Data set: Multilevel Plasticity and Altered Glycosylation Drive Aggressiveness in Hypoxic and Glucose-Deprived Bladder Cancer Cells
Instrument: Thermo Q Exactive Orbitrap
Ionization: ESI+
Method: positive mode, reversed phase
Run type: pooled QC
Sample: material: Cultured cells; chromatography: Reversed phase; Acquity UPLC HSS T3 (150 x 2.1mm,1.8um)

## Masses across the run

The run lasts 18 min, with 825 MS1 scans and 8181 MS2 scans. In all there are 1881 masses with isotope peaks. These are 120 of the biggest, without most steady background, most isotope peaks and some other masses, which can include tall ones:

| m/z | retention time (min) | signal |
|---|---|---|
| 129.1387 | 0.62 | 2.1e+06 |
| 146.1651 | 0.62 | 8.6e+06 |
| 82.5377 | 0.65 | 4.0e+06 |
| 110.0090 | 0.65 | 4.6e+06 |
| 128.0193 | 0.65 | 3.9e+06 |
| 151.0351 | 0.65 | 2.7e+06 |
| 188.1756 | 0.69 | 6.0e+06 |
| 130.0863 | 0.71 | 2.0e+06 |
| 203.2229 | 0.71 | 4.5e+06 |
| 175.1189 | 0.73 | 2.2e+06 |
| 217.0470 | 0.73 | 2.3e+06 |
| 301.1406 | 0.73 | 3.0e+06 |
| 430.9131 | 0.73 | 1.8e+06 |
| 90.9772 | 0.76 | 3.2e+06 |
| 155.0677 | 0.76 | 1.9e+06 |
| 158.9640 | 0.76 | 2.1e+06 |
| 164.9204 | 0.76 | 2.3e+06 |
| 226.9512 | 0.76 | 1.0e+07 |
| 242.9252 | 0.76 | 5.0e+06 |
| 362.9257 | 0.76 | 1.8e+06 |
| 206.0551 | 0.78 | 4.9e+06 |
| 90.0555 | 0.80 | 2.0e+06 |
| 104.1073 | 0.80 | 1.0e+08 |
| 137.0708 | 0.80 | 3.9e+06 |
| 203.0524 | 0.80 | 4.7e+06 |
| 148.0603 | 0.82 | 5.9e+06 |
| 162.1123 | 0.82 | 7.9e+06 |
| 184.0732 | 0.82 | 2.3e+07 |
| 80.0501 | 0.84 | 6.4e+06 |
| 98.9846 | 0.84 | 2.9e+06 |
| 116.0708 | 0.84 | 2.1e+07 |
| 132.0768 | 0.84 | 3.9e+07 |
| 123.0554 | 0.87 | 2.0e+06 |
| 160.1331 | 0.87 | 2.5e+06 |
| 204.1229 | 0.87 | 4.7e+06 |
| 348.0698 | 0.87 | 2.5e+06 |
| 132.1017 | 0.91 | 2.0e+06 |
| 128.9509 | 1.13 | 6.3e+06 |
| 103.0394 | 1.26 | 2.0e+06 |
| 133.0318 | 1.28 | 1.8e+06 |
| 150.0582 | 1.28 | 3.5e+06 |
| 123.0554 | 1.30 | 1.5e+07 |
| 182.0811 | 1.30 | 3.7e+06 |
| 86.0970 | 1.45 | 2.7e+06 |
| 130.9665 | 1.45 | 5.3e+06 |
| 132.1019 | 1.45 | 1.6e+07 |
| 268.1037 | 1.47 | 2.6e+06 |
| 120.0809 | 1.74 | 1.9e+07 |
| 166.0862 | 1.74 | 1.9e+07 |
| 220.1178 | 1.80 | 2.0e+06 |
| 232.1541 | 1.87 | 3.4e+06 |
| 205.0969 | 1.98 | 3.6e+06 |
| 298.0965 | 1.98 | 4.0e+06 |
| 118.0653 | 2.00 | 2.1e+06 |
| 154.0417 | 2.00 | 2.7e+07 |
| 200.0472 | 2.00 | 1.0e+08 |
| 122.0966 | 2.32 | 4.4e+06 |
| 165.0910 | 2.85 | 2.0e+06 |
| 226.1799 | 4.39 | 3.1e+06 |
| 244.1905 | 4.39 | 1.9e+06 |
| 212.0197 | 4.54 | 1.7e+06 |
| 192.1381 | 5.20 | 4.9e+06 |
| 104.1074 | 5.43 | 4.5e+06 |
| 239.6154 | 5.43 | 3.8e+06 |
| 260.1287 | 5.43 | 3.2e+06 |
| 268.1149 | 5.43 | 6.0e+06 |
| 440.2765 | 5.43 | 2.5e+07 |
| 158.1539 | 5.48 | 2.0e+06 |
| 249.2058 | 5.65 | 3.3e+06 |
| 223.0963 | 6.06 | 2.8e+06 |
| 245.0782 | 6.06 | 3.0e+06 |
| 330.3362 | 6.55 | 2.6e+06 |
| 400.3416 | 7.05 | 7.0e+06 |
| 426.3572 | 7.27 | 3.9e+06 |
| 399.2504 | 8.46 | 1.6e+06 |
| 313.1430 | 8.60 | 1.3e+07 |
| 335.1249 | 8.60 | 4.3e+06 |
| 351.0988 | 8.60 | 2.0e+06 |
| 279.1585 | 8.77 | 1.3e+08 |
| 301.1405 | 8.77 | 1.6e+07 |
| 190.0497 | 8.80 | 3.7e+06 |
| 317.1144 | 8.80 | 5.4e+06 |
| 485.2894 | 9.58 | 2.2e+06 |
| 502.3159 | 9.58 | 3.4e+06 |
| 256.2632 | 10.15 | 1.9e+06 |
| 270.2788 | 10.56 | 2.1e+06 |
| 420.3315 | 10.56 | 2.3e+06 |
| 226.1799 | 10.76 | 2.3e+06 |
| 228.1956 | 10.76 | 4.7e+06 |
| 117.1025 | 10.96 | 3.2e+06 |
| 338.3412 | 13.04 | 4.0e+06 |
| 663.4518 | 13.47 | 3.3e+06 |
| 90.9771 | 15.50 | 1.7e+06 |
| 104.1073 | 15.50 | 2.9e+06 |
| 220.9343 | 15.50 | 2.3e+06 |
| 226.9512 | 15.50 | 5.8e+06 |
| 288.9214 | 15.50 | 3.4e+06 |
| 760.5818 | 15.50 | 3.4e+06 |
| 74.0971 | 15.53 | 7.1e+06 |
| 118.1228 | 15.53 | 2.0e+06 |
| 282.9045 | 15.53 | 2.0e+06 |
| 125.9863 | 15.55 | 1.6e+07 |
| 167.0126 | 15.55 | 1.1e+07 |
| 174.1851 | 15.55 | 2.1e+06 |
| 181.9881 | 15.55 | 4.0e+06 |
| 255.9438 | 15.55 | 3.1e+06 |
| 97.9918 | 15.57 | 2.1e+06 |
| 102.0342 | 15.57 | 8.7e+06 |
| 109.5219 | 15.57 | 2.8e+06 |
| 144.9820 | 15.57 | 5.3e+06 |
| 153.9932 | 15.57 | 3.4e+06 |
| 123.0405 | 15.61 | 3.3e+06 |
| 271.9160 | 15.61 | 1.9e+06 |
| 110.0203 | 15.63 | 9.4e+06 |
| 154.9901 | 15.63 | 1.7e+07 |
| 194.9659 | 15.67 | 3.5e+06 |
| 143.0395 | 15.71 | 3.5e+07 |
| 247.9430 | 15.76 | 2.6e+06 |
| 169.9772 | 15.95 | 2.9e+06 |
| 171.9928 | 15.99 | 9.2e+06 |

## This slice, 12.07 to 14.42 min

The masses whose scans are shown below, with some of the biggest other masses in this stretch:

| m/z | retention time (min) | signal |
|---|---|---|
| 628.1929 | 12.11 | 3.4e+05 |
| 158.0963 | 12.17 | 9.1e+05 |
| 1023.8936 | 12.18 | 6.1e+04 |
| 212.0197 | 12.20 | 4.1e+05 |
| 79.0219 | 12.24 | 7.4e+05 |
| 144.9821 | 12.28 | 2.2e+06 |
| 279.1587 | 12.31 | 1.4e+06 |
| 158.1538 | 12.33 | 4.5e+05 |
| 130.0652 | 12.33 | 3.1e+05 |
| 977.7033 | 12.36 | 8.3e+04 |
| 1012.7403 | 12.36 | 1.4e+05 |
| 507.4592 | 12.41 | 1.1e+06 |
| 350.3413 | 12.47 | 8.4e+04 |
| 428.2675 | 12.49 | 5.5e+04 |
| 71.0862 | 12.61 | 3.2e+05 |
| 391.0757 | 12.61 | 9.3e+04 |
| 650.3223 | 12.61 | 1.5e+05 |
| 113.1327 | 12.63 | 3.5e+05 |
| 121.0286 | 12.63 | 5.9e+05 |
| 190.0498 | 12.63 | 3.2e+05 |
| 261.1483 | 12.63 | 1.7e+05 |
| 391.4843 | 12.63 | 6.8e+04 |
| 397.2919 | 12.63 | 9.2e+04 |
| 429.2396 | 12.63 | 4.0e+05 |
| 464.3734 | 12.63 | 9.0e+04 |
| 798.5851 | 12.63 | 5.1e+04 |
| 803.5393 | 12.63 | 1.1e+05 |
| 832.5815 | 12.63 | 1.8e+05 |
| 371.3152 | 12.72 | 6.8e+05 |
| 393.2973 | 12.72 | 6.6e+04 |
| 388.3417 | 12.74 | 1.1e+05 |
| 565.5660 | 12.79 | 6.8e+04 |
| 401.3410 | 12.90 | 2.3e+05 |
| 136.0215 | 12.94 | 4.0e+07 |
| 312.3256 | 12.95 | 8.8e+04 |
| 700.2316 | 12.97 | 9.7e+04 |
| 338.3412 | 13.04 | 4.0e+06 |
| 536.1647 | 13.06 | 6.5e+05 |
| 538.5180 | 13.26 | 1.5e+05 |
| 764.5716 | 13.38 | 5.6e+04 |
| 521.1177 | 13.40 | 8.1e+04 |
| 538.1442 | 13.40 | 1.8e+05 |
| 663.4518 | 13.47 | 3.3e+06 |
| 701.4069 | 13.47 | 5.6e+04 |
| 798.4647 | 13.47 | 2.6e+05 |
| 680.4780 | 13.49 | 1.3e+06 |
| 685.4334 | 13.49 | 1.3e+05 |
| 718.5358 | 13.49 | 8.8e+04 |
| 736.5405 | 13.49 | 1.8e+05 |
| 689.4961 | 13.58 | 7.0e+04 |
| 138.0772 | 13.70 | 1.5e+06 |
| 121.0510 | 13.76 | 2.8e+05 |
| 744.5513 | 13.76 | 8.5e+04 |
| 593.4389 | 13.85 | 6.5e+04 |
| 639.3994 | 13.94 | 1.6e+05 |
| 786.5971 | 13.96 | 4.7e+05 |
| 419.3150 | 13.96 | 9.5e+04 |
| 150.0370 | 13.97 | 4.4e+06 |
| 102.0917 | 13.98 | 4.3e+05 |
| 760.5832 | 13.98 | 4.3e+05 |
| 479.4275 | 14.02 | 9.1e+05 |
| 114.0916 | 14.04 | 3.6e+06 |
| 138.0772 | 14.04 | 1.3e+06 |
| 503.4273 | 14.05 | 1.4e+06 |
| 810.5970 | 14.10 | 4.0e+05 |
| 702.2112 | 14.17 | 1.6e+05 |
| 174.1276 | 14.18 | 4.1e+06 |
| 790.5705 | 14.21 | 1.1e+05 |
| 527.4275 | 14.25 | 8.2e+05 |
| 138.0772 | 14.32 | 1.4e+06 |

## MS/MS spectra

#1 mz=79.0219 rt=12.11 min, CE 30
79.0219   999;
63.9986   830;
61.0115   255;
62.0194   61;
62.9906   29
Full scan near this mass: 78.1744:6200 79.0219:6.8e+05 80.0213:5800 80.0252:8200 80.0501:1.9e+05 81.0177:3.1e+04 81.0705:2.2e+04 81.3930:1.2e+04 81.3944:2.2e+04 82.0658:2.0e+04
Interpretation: Ion formula probably C2H7OS+. Confidence 0.90.
Candidates for C2H6OS [M+H]+, with the chance of each:
- Dimethyl sulfoxide, C[S+](C)[O-] 41%
- 2-Mercaptoethanol, OCCS 4%
- something else 55%
Peak formulas, by exact mass:
- m/z 61.0115 C2H5S+ (loss of H2O)
- m/z 79.0219 C2H7OS+ precursor

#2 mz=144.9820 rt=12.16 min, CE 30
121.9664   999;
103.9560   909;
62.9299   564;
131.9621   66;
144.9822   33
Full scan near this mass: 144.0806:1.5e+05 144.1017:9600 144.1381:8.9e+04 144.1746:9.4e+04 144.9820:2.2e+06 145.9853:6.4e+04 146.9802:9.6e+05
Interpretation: Likely inorganic or metal-containing ion. Confidence 0.80.

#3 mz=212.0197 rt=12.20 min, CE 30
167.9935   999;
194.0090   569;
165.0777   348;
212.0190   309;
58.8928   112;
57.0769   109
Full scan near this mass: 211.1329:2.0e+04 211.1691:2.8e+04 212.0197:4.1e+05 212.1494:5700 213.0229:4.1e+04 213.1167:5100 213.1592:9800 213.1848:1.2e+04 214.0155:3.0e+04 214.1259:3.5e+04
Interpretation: Ion formula C9H10NOS2+; adduct and structure open. A better scan would help confirm this.

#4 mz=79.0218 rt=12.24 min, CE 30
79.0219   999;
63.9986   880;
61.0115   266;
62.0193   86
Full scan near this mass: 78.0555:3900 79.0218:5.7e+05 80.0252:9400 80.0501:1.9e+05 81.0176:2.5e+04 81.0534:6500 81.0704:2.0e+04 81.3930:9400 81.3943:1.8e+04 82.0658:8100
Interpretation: Ion formula probably C2H7OS+. Confidence 0.90.
Candidates for C2H6OS [M+H]+, with the chance of each:
- Dimethyl sulfoxide, C[S+](C)[O-] 41%
- 2-Mercaptoethanol, OCCS 4%
- something else 55%
Peak formulas, by exact mass:
- m/z 61.0115 C2H5S+ (loss of H2O)
- m/z 79.0219 C2H7OS+ precursor

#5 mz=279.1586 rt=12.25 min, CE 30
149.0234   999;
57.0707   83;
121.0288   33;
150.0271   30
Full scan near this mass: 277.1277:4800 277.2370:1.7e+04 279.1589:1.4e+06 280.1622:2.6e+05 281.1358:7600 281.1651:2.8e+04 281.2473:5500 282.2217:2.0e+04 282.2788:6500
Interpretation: Tentatively Dibutyl phthalate, CCCCOC(=O)c1ccccc1C(=O)OCCCC or a related isomer (C16H22O4, [M+H]+). Confidence 0.68. Class: Benzene and substituted derivatives.
Peak formulas, by exact mass:
- m/z 57.0707 C4H9+
- m/z 149.0234 C8H5O3+

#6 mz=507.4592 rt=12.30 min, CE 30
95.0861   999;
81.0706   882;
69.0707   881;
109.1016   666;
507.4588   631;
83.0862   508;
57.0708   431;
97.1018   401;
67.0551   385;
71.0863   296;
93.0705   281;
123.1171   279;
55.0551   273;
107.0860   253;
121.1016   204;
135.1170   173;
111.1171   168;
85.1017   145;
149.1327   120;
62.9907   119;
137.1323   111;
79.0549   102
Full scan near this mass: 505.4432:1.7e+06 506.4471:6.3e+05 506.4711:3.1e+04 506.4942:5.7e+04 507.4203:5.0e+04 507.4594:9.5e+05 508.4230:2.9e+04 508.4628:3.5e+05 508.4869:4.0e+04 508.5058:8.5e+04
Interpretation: Tentative formulas, best first: C33H63OS+ 0.52. Under C33H63OS+: assigned ions: 149.1327 C11H17+, 137.1323 C10H17+, 135.1170 C10H15+, 123.1171 C9H15+, 121.1016 C9H13+, 111.1171 C8H15+, 109.1016 C8H13+, 107.0860 C8H11+, 97.1018 C7H13+, 95.0861 C7H11+, 93.0705 C7H9+, 85.1017 C6H13+, 83.0862 C6H11+, 81.0706 C6H9+, 79.0549 C6H7+, 71.0863 C5H11+, 69.0707 C5H9+, 67.0551 C5H7+, 62.9907 CH3OS+, 57.0708 C4H9+, 55.0551 C4H7+. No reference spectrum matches.

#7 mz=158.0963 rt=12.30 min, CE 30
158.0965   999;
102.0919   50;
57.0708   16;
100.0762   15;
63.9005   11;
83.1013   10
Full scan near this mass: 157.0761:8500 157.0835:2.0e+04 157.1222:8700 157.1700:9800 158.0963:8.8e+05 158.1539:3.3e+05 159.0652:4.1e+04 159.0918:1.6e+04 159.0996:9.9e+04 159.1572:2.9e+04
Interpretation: Ion formula probably C11H12N+. A better scan would help confirm this.

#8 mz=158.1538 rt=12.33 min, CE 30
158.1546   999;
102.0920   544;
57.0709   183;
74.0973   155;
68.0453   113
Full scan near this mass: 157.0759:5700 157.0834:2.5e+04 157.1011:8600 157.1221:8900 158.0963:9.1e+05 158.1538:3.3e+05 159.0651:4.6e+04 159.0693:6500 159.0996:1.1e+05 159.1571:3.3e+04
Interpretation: Likely formula C9H19NO ([M+H]+, ion C9H20NO+). Confidence 0.83. The spectrum may be mixed.
Peak formulas, by exact mass:
- m/z 57.0709 C4H9+
- m/z 74.0973 C4H12N+ (loss of C5H8O)
- m/z 102.0920 C5H12NO+ (loss of C4H8)
- m/z 158.1546 C9H20NO+ precursor

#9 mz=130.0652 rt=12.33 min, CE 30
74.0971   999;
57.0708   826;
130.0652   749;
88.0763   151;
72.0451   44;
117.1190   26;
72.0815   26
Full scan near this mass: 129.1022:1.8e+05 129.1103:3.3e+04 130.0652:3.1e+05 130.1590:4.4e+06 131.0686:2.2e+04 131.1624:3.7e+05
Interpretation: Low-mass fragments fit 57.0708 C4H9+. No confident formula. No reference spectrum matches. The spectrum may be mixed.

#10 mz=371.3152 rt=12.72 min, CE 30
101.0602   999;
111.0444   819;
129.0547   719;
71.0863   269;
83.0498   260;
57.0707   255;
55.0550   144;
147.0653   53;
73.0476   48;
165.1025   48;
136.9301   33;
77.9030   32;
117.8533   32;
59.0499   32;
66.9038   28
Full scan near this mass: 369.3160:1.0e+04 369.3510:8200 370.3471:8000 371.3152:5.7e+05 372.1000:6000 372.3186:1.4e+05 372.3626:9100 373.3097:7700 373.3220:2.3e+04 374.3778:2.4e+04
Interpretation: C22H42O4, seen as [M+H]+. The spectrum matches Di(2-ethylhexyl) adipate, CCCCC(CC)COC(=O)CCCCC(=O)OCC(CC)CCCC (MSI level 2). Compound class: Fatty Acyls.
Peak formulas, by exact mass:
- m/z 55.0550 C4H7+
- m/z 57.0707 C4H9+
- m/z 71.0863 C5H11+
- m/z 83.0498 C5H7O+
- m/z 101.0602 C5H9O2+
- m/z 111.0444 C6H7O2+
- m/z 129.0547 C6H9O3+
- m/z 147.0653 C6H11O4+

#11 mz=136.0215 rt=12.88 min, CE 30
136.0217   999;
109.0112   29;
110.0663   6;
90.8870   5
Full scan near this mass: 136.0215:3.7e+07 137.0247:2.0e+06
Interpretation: Ion formula C7H6NS+; adduct and structure open. Confidence 0.92.
Peak formulas, by exact mass:
- m/z 109.0112 C6H5S+ (loss of HCN)
- m/z 136.0217 C7H6NS+ precursor

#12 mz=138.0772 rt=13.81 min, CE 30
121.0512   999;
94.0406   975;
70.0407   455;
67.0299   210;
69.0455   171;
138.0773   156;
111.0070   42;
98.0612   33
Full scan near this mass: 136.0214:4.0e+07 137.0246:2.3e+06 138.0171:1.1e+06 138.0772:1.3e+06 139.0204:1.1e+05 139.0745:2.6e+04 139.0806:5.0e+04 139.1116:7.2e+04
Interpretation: Likely formula C5H7N5 ([M+H]+, ion C5H8N5+). Confidence 0.73.
Peak formulas, by exact mass:
- m/z 67.0299 C3H3N2+ (loss of C2H5N3)
- m/z 69.0455 C3H5N2+ (loss of C2H3N3)
- m/z 94.0406 C4H4N3+ (loss of CH4N2)
- m/z 121.0512 C5H5N4+ (loss of NH3)
- m/z 138.0773 C5H8N5+ precursor

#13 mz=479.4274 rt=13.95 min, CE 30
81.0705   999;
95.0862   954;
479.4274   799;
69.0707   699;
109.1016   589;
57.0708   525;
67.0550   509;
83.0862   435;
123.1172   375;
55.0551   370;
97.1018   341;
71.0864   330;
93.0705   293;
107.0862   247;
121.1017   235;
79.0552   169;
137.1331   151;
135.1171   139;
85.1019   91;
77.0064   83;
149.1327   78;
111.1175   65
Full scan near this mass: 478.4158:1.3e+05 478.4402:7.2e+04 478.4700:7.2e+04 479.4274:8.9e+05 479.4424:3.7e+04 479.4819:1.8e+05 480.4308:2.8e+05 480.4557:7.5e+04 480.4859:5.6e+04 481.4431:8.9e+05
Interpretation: The ion is best explained as C31H59OS+.
Peak formulas, by exact mass:
- m/z 55.0551 C4H7+
- m/z 57.0708 C4H9+
- m/z 67.0550 C5H7+
- m/z 69.0707 C5H9+
- m/z 71.0864 C5H11+
- m/z 77.0064 C2H5OS+
- m/z 79.0552 C6H7+
- m/z 81.0705 C6H9+
- m/z 83.0862 C6H11+
- m/z 85.1019 C6H13+
- m/z 93.0705 C7H9+
- m/z 95.0862 C7H11+
- m/z 97.1018 C7H13+
- m/z 107.0862 C8H11+
- m/z 109.1016 C8H13+
- m/z 111.1175 C8H15+
- m/z 121.1017 C9H13+
- m/z 123.1172 C9H15+
- m/z 135.1171 C10H15+
- m/z 137.1331 C10H17+
- m/z 149.1327 C11H17+
- m/z 479.4274 C31H59OS+ precursor

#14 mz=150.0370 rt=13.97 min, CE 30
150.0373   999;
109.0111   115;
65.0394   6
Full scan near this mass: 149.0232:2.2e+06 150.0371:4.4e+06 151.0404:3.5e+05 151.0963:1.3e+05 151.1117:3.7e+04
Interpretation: Ion formula C8H8NS+; adduct and structure open. Confidence 1.00. Class: Benzothiazoles.
Peak formulas, by exact mass:
- m/z 65.0394 C5H5+ (loss of C3H3NS)
- m/z 109.0111 C6H5S+ (loss of C2H3N)
- m/z 150.0373 C8H8NS+ precursor

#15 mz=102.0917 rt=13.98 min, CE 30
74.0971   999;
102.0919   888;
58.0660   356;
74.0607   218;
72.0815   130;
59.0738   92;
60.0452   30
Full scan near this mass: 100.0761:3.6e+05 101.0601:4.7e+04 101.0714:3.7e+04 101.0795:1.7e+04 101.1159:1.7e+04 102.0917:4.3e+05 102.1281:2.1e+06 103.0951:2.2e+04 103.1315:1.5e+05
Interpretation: Ion formula C5H12NO+; adduct and structure open. Confidence 0.94.
Peak formulas, by exact mass:
- m/z 58.0660 C3H8N+ (loss of C2H4O)
- m/z 72.0815 C4H10N+ (loss of CH2O)
- m/z 74.0607 C3H8NO+ (loss of C2H4)
- m/z 74.0971 C4H12N+ (loss of CO)
- m/z 102.0919 C5H12NO+ precursor

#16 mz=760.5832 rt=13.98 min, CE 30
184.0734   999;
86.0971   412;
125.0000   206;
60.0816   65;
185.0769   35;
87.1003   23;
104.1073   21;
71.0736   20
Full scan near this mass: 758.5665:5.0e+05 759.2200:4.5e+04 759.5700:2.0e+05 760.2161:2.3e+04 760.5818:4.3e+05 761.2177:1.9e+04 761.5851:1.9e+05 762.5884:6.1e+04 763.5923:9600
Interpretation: [M+H]+ of PC 34:1, C42H82NO8P (rule-based lipid annotation).
Peak formulas, by exact mass:
- m/z 60.0816 C3H10N+
- m/z 86.0971 C5H12N+
- m/z 125.0000 C2H6O4P+
- m/z 184.0734 C5H15NO4P+

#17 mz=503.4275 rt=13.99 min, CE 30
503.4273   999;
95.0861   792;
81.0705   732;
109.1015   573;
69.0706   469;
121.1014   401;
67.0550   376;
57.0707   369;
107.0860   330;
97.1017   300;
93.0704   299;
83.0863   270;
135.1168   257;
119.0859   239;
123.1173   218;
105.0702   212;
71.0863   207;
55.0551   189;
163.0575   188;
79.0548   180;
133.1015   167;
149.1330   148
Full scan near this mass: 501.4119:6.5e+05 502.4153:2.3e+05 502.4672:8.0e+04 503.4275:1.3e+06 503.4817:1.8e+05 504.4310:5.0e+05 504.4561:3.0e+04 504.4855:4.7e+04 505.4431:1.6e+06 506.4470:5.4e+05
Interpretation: Precursor ion composition C33H59OS+; no structure assigned.
Peak formulas, by exact mass:
- m/z 55.0551 C4H7+
- m/z 57.0707 C4H9+
- m/z 67.0550 C5H7+
- m/z 69.0706 C5H9+
- m/z 71.0863 C5H11+
- m/z 79.0548 C6H7+
- m/z 81.0705 C6H9+
- m/z 83.0863 C6H11+
- m/z 93.0704 C7H9+
- m/z 95.0861 C7H11+
- m/z 97.1017 C7H13+
- m/z 105.0702 C8H9+
- m/z 107.0860 C8H11+
- m/z 109.1015 C8H13+
- m/z 119.0859 C9H11+
- m/z 121.1014 C9H13+
- m/z 123.1173 C9H15+
- m/z 133.1015 C10H13+
- m/z 135.1168 C10H15+
- m/z 149.1330 C11H17+
- m/z 163.0575 C10H11S+
- m/z 503.4273 C33H59OS+ precursor

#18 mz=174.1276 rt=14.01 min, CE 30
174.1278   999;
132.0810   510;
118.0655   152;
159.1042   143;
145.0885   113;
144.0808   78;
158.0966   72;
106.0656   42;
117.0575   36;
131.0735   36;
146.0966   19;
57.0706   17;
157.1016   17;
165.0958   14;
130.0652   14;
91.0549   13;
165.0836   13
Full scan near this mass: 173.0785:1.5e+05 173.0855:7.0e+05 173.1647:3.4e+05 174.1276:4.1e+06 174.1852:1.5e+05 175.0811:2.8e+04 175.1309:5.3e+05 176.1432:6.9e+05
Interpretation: Neutral formula C12H15N ([M+H]+); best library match 2,2,4-Trimethyl-1,2-dihydroquinoline, SMILES CC1=CC(C)(C)Nc2ccccc21. (Organoheterocyclic compounds / Quinolines and derivatives).
Peak formulas, by exact mass:
- m/z 118.0655 C8H8N+ (loss of C4H8)
- m/z 132.0810 C9H10N+ (loss of C3H6)
- m/z 144.0808 C10H10N+ (loss of C2H6)
- m/z 145.0885 C10H11N+•
- m/z 158.0966 C11H12N+ (loss of CH4)
- m/z 159.1042 C11H13N+•
- m/z 174.1278 C12H16N+ precursor

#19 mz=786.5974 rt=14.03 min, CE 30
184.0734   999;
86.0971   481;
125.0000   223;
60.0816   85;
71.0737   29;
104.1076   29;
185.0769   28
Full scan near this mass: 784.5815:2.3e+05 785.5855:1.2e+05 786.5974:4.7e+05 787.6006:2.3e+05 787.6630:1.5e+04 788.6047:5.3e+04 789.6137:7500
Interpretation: Fragments are those of a phosphatidylcholine. Mass fits PC 36:2, C44H84NO8P, as [M+H]+.
Peak formulas, by exact mass:
- m/z 60.0816 C3H10N+
- m/z 86.0971 C5H12N+
- m/z 125.0000 C2H6O4P+
- m/z 184.0734 C5H15NO4P+

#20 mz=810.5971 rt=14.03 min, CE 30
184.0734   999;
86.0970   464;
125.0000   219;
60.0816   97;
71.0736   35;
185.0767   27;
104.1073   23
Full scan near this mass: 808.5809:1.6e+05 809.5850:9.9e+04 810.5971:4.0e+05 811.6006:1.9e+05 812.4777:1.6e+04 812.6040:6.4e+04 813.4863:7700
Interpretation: PC 38:4, C46H84NO8P, [M+H]+; phosphatidylcholine by its class-specific fragments.
Peak formulas, by exact mass:
- m/z 60.0816 C3H10N+
- m/z 86.0970 C5H12N+
- m/z 125.0000 C2H6O4P+
- m/z 184.0734 C5H15NO4P+

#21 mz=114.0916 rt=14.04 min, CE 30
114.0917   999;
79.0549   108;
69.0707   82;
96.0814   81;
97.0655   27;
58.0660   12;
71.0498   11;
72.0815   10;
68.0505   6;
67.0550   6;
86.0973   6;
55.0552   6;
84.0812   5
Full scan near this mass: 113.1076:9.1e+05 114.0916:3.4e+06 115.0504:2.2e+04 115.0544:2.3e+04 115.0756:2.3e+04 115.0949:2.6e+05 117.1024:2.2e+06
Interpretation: Ion formula C6H12NO+; adduct and structure open. Confidence 1.00.
Peak formulas, by exact mass:
- m/z 55.0552 C4H7+ (loss of C2H5NO)
- m/z 58.0660 C3H8N+ (loss of C3H4O)
- m/z 67.0550 C5H7+ (loss of CH5NO)
- m/z 68.0505 C4H6N+ (loss of C2H6O)
- m/z 69.0707 C5H9+ (loss of CH3NO)
- m/z 71.0498 C4H7O+ (loss of C2H5N)
- m/z 72.0815 C4H10N+ (loss of C2H2O)
- m/z 79.0549 C6H7+ (loss of H2O + NH3)
- m/z 84.0812 C5H10N+ (loss of CH2O)
- m/z 86.0973 C5H12N+ (loss of CO)
- m/z 96.0814 C6H10N+ (loss of H2O)
- m/z 97.0655 C6H9O+ (loss of NH3)
- m/z 114.0917 C6H12NO+ precursor

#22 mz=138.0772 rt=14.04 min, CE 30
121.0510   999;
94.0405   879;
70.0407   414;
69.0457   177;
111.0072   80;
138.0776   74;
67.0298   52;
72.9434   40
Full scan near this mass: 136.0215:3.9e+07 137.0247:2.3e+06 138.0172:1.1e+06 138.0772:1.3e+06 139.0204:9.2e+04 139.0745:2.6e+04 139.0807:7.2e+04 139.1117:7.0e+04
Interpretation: Likely formula C5H7N5 ([M+H]+, ion C5H8N5+). Confidence 0.73.
Peak formulas, by exact mass:
- m/z 67.0298 C3H3N2+ (loss of C2H5N3)
- m/z 69.0457 C3H5N2+ (loss of C2H3N3)
- m/z 94.0405 C4H4N3+ (loss of CH4N2)
- m/z 121.0510 C5H5N4+ (loss of NH3)
- m/z 138.0776 C5H8N5+ precursor

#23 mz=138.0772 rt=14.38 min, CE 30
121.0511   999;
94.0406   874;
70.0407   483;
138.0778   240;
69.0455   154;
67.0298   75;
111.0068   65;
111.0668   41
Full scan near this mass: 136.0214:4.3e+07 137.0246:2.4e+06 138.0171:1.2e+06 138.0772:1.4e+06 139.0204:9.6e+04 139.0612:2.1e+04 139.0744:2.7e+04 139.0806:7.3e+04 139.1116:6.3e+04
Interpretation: Likely formula C5H7N5 ([M+H]+, ion C5H8N5+). Confidence 0.73.
Peak formulas, by exact mass:
- m/z 67.0298 C3H3N2+ (loss of C2H5N3)
- m/z 69.0455 C3H5N2+ (loss of C2H3N3)
- m/z 94.0406 C4H4N3+ (loss of CH4N2)
- m/z 111.0668 C4H7N4+ (loss of HCN)
- m/z 121.0511 C5H5N4+ (loss of NH3)
- m/z 138.0778 C5H8N5+ precursor

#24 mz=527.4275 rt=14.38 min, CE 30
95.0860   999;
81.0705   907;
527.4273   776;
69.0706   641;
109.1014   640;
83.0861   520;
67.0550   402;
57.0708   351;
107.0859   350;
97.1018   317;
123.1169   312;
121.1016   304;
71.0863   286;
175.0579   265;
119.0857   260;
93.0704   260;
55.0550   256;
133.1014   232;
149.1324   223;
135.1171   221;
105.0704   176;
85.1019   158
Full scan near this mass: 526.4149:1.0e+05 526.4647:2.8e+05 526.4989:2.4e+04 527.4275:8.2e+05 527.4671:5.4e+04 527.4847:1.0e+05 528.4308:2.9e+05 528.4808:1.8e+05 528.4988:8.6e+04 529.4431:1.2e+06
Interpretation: Formula only (level 4): ion C35H59OS+; adduct uncertain.
Peak formulas, by exact mass:
- m/z 55.0550 C4H7+
- m/z 57.0708 C4H9+
- m/z 67.0550 C5H7+
- m/z 69.0706 C5H9+
- m/z 71.0863 C5H11+
- m/z 81.0705 C6H9+
- m/z 83.0861 C6H11+
- m/z 85.1019 C6H13+
- m/z 93.0704 C7H9+
- m/z 95.0860 C7H11+
- m/z 97.1018 C7H13+
- m/z 105.0704 C8H9+
- m/z 107.0859 C8H11+
- m/z 109.1014 C8H13+
- m/z 119.0857 C9H11+
- m/z 121.1016 C9H13+
- m/z 123.1169 C9H15+
- m/z 133.1014 C10H13+
- m/z 135.1171 C10H15+
- m/z 149.1324 C11H17+
- m/z 175.0579 C11H11S+
- m/z 527.4273 C35H59OS+ precursor

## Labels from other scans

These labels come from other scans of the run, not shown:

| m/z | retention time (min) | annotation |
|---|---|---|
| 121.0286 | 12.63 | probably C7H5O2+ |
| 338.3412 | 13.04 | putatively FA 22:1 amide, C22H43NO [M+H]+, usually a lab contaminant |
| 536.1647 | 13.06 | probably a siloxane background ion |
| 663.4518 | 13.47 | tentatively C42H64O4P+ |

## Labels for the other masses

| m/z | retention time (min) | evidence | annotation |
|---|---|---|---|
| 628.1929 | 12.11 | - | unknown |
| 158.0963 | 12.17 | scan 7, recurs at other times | tentatively C11H12N+ (perhaps background, or a peak's tail) |
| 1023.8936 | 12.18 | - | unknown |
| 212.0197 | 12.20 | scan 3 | probably C9H10NOS2+ |
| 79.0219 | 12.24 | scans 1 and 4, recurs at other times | tentatively C2H7OS+ (perhaps background, or a peak's tail) |
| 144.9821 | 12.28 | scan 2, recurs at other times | probably an inorganic or metal-containing ion (perhaps background, or a peak's tail) |
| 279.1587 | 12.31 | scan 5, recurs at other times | tentatively Dibutyl phthalate or an isomer, C16H22O4 [M+H]+, usually a lab contaminant (perhaps background, or a peak's tail) |
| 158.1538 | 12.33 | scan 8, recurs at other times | probably C9H19NO [M+H]+ (the spectrum may be mixed) (perhaps background, or a peak's tail) |
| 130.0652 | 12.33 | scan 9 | unknown |
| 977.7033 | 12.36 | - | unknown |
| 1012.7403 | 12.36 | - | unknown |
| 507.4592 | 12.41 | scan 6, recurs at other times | unknown (perhaps background, or a peak's tail) |
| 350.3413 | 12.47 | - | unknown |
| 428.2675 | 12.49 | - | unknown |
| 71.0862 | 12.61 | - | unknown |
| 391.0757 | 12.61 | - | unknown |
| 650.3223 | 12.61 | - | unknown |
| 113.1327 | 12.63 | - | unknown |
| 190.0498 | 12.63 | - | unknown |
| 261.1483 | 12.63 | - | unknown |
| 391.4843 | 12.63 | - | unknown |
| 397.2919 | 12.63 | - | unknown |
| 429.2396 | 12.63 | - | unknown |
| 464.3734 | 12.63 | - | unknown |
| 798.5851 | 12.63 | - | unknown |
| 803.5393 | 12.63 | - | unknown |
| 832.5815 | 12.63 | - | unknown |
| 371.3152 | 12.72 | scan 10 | putatively Di(2-ethylhexyl) adipate, C22H42O4 [M+H]+, usually a lab contaminant |
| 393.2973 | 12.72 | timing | probably [M+Na]+ of the molecule that gives 371.3152 (putatively Di(2-ethylhexyl) adipate), usually a lab contaminant |
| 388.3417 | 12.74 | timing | probably [M+NH4]+ of the molecule that gives 371.3152 (putatively Di(2-ethylhexyl) adipate), usually a lab contaminant |
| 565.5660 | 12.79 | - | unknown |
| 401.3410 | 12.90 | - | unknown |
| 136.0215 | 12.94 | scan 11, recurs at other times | C7H6NS+ (perhaps background, or a peak's tail) |
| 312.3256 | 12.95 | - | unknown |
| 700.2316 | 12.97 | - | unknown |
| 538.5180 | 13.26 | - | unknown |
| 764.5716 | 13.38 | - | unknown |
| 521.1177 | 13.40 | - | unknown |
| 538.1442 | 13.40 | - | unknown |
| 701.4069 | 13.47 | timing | probably [M+K]+ of the molecule that gives 663.4518 (tentatively C42H63O4P) |
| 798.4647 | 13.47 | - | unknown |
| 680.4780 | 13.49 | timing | probably [M+NH4]+ of the molecule that gives 663.4518 (tentatively C42H63O4P) |
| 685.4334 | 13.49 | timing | probably [M+Na]+ of the molecule that gives 663.4518 (tentatively C42H63O4P) |
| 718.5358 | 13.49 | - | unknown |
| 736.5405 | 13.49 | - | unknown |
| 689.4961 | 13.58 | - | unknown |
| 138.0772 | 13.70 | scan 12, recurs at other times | probably C5H7N5 [M+H]+ (perhaps background, or a peak's tail) |
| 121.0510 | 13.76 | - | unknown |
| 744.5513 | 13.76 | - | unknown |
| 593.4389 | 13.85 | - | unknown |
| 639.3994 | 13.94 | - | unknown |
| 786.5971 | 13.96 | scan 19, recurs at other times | PC 36:2, C44H84NO8P [M+H]+ (perhaps background, or a peak's tail) |
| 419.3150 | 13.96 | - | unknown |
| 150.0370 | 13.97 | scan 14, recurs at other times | C8H8NS+ (perhaps background, or a peak's tail) |
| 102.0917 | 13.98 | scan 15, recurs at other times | C5H12NO+ (perhaps background, or a peak's tail) |
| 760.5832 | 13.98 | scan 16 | PC 34:1, C42H82NO8P [M+H]+ |
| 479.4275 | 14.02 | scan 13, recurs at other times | C31H59OS+ (perhaps background, or a peak's tail) |
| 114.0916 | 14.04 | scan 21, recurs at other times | C6H12NO+ (perhaps background, or a peak's tail) |
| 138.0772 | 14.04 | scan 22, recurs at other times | probably C5H7N5 [M+H]+ (perhaps background, or a peak's tail) |
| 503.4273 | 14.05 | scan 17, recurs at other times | C33H59OS+ (perhaps background, or a peak's tail) |
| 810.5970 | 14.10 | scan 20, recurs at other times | PC 38:4, C46H84NO8P [M+H]+ (perhaps background, or a peak's tail) |
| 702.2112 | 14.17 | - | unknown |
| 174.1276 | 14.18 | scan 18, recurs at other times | putatively 2,2,4-Trimethyl-1,2-dihydroquinoline, C12H15N [M+H]+, usually a lab contaminant (perhaps background, or a peak's tail) |
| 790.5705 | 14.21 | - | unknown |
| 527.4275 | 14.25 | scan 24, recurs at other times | C35H59OS+ (perhaps background, or a peak's tail) |
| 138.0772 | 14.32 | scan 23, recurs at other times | probably C5H7N5 [M+H]+ (perhaps background, or a peak's tail) |

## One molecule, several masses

- At 12.72 min, 3 masses probably come from one molecule, putatively Di(2-ethylhexyl) adipate (C22H42O4), usually a lab contaminant: 371.3152 [M+H]+, 393.2973 [M+Na]+ and 388.3417 [M+NH4]+.
- At 13.47 min, 4 masses probably come from one molecule, C42H63O4P: 663.4518 [M+H]+, 685.4334 [M+Na]+, 680.4780 [M+NH4]+ and 701.4069 [M+K]+.